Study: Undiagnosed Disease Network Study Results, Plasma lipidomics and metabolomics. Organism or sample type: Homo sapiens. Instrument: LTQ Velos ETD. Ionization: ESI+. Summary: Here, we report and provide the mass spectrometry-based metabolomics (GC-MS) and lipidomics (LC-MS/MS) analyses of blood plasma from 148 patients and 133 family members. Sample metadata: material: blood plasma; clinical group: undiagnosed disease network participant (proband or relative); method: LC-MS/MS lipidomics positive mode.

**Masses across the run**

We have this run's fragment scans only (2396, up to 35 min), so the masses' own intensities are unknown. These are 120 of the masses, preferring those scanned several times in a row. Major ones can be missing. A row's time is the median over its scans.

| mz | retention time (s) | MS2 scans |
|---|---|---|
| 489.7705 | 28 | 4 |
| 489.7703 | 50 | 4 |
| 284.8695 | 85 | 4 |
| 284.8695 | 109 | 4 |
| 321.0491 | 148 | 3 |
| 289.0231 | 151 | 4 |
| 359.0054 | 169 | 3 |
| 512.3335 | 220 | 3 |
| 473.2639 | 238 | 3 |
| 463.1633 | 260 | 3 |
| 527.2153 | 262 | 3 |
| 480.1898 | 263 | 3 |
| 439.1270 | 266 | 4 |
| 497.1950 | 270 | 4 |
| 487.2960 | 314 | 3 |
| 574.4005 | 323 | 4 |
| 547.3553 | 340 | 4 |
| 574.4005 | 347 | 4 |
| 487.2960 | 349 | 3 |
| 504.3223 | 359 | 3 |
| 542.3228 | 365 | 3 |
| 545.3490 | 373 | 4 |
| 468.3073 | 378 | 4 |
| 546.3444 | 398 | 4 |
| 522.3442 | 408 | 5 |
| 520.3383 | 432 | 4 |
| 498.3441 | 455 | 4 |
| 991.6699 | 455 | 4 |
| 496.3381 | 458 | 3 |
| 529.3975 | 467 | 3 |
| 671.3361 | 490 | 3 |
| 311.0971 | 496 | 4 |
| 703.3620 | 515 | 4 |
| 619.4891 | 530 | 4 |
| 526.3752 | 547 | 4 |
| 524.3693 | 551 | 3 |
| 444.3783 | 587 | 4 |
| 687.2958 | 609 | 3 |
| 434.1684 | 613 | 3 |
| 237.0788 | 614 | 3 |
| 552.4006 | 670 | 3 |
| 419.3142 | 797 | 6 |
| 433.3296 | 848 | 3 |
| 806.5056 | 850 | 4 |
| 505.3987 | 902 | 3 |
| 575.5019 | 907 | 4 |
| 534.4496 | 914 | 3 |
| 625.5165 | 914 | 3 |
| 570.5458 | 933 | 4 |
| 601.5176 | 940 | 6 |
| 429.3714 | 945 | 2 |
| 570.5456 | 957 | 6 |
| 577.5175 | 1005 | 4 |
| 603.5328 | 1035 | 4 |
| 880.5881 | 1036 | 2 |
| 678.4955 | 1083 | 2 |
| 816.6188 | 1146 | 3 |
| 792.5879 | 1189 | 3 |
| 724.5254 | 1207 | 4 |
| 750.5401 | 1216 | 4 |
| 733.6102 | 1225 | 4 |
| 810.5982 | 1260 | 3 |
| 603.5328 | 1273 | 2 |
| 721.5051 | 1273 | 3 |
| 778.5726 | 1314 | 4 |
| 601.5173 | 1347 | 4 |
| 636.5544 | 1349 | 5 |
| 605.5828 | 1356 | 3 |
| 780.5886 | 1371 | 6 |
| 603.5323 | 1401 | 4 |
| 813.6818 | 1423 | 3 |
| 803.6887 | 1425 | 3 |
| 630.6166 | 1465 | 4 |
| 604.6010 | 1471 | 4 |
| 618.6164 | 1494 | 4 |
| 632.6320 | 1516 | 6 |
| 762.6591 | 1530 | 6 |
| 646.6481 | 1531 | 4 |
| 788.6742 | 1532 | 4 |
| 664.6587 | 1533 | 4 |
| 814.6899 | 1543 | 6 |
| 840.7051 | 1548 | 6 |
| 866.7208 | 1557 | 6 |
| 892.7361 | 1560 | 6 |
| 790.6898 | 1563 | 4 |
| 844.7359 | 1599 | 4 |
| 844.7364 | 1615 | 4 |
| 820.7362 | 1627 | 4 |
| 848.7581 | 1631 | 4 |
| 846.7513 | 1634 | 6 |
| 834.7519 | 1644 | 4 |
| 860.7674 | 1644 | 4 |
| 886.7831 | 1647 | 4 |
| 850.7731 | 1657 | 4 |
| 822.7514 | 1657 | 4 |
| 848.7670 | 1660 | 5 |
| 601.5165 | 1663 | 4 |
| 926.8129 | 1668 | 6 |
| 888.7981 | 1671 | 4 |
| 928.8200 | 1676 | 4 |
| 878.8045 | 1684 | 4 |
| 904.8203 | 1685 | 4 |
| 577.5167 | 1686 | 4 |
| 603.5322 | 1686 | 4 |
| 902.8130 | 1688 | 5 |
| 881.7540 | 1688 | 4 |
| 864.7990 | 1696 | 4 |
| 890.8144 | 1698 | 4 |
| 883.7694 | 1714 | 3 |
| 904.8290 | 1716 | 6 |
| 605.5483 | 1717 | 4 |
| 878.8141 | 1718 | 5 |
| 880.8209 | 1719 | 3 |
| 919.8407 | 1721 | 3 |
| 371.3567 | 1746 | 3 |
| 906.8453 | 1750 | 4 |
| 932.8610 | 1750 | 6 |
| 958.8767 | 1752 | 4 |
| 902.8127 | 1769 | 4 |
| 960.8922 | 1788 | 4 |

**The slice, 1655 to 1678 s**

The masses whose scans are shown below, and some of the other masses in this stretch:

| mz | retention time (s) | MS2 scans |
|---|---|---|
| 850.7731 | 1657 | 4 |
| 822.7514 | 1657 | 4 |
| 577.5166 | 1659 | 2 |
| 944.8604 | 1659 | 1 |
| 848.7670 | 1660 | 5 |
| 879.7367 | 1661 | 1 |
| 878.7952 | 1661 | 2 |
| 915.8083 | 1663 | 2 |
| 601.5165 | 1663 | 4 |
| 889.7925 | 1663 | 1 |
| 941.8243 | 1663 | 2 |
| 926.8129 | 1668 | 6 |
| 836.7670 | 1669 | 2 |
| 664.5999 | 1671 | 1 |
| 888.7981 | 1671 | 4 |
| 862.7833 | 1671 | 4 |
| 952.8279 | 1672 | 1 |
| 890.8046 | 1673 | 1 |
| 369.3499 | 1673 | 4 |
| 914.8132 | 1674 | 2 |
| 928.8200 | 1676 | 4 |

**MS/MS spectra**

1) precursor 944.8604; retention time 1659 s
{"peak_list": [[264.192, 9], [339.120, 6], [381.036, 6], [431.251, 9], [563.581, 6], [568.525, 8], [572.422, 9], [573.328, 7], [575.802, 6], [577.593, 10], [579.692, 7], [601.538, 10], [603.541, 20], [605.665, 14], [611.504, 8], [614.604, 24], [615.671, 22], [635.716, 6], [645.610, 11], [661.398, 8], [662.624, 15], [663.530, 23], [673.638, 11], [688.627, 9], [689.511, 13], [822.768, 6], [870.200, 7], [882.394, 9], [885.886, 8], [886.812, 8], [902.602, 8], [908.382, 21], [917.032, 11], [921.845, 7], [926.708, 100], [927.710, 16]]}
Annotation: The ion is C60H114NO6+.

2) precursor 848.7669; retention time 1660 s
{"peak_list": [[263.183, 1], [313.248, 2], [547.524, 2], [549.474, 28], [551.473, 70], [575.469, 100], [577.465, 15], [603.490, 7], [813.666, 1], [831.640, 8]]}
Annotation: Tentative composition C53H102NO6+. This scan alone may not settle the call. Much of the strong signal is not assigned to this ion.

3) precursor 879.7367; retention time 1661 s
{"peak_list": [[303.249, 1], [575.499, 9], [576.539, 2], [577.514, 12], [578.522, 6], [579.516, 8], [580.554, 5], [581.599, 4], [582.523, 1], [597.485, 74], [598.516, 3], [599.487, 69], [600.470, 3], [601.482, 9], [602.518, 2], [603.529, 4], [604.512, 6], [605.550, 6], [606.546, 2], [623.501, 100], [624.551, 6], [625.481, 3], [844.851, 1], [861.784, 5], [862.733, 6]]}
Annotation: Tentative composition C55H100NaO6+. This scan alone may not settle the call. Estimated probability 0.69.
Peaks: 575.499 = C35H68NaO4+; 577.514 = C35H70NaO4+; 601.482 = C38H65O5+; 603.529 = C37H72NaO4+; 605.550 = C39H73O4+; 623.501 = C39H68NaO4+

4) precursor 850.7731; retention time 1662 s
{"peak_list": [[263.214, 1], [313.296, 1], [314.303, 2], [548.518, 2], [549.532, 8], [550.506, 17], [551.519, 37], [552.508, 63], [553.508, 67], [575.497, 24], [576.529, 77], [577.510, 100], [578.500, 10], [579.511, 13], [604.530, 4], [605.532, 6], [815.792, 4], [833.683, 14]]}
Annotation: The ion is C53H102NO6+. The selected precursor is its M+2 isotope peak.

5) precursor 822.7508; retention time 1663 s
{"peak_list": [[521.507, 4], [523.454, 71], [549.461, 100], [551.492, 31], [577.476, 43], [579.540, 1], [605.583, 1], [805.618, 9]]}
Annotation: Tentative composition C51H100NO6+. This scan alone may not settle the call. Much of the strong signal is not assigned to this ion.

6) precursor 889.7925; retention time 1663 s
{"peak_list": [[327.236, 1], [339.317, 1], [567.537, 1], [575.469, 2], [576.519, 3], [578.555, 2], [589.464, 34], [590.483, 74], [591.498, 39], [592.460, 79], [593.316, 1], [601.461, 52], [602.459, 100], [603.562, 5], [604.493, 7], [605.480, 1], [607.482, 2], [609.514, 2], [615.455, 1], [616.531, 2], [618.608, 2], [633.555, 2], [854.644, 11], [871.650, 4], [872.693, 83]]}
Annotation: Tentative composition C55H105N2O6+. Another ion of the same compound would help confirm this. Much of the strong signal is not assigned to this ion.

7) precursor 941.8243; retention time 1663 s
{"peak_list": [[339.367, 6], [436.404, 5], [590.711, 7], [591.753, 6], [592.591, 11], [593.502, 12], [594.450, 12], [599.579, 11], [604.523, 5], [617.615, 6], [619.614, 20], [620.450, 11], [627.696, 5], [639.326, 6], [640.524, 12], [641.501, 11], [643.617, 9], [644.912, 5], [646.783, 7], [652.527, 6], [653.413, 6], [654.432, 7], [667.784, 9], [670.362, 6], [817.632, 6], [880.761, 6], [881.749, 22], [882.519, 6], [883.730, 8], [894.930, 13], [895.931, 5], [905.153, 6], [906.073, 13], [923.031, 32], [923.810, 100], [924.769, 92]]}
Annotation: Tentative composition C59H109N2O6+. Another ion of the same compound would help confirm this.

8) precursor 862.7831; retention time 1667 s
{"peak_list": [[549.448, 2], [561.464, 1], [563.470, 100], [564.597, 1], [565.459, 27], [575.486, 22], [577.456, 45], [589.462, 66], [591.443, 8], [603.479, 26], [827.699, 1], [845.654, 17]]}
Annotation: The ion is C54H104NO6+. This scan alone may not settle the call. Much of the strong signal is not assigned to this ion.

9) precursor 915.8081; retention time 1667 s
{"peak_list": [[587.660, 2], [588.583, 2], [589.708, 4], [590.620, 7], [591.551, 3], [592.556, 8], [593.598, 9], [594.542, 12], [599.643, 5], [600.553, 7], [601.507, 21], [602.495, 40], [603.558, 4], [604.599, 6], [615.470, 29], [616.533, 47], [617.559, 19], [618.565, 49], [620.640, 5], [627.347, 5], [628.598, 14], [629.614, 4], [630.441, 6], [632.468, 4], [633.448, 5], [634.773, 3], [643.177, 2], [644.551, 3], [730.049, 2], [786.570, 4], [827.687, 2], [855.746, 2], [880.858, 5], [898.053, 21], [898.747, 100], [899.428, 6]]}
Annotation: Tentative composition C57H107N2O6+. Another ion of the same compound would help confirm this.

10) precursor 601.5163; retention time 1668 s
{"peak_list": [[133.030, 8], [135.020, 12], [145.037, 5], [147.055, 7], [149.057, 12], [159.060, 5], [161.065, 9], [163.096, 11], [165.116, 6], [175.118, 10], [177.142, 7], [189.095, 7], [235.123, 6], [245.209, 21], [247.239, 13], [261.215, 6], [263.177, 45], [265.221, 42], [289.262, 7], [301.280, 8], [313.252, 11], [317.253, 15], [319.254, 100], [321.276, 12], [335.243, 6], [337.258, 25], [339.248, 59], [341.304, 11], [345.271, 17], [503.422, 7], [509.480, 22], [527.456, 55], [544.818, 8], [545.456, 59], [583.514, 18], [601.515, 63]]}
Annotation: Tentative composition C39H69O4+. This scan alone may not settle the call.

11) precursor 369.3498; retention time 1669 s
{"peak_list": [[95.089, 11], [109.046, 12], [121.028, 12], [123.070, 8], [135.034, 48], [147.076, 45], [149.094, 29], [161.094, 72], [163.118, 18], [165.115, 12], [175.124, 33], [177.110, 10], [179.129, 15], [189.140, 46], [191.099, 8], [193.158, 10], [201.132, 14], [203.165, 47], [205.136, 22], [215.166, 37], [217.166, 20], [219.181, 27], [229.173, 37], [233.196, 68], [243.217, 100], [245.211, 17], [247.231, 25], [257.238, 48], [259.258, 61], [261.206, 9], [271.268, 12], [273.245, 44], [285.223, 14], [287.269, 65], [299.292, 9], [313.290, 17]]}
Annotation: The ion is C27H45+. This scan alone may not settle the call. Much of the strong signal is not assigned to this ion.

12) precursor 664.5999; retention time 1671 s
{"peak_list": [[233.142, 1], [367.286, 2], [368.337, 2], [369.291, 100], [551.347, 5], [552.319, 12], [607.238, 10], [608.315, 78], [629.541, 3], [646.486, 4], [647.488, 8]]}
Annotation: Tentative composition C45H78NO2+. This scan alone may not settle the call. Much of the strong signal is not assigned to this ion.

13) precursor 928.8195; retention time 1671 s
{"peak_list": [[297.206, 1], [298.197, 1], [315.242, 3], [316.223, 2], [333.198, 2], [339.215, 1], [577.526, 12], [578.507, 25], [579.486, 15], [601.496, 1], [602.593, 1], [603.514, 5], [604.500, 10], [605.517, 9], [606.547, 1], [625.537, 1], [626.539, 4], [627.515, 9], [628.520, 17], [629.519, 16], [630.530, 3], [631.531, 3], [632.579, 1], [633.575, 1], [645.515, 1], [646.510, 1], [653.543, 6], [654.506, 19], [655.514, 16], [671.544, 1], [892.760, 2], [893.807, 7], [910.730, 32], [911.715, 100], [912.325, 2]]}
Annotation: The ion is C59H108NO6+. The selected precursor is its M+2 isotope peak.

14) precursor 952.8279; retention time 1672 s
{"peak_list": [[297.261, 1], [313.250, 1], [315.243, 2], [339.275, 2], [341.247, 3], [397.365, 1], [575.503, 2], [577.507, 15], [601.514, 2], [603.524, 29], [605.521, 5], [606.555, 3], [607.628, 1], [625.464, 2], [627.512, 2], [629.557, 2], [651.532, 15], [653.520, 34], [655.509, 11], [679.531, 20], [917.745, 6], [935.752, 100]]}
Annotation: The ion is C61H110NO6+. This scan alone may not settle the call. Much of the strong signal is not assigned to this ion.

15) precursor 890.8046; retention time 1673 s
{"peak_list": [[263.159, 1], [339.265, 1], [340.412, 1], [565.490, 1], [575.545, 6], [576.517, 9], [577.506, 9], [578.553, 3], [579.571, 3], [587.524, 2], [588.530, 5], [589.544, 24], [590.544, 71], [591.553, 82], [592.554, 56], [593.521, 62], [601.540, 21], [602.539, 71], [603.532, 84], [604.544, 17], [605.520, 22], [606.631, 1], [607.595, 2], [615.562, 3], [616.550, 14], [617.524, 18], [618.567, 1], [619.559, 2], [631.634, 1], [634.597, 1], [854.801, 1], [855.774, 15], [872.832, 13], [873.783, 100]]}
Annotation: Tentative composition C56H106NO6+. The selected precursor is its M+2 isotope peak.

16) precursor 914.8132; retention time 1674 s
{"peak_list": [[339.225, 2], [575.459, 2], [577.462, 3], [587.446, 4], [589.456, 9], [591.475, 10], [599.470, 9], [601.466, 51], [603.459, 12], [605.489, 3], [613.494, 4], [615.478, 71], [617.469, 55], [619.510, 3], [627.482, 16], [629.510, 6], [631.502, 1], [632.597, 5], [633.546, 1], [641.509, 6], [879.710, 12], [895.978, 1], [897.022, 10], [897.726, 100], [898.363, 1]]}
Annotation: Tentative composition C58H108NO6+. Much of the strong signal is not assigned to this ion.

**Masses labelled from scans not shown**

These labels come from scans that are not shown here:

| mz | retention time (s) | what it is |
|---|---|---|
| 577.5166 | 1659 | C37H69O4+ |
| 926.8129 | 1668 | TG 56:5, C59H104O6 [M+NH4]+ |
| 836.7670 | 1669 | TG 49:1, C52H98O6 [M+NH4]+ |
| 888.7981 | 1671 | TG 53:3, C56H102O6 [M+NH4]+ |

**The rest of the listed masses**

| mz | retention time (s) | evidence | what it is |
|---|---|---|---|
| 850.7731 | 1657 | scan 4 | perhaps an isotope peak of C53H102NO6+ |
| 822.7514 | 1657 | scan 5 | tentatively C51H100NO6+ (the spectrum may be mixed) |
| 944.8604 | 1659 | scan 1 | probably C60H114NO6+ |
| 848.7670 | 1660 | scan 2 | tentatively C53H102NO6+ (the spectrum may be mixed) |
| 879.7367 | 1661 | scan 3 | tentatively C55H100NaO6+ |
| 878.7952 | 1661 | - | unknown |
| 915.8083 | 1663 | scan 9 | tentatively C57H107N2O6+ |
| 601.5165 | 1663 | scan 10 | tentatively C39H69O4+ |
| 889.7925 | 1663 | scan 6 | tentatively C55H105N2O6+ (the spectrum may be mixed) |
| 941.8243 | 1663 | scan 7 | tentatively C59H109N2O6+ |
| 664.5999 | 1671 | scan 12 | tentatively C45H78NO2+ (the spectrum may be mixed) |
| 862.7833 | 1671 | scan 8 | probably C54H104NO6+ (the spectrum may be mixed) |
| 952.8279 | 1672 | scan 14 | probably C61H110NO6+ (the spectrum may be mixed) |
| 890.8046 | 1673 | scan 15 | perhaps an isotope peak of C56H106NO6+ |
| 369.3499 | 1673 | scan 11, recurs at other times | probably C27H45+ (the spectrum may be mixed) (perhaps background, or a peak's tail) |
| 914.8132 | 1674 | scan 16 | tentatively C58H108NO6+ (the spectrum may be mixed) |
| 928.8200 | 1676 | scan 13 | perhaps an isotope peak of C59H108NO6+ |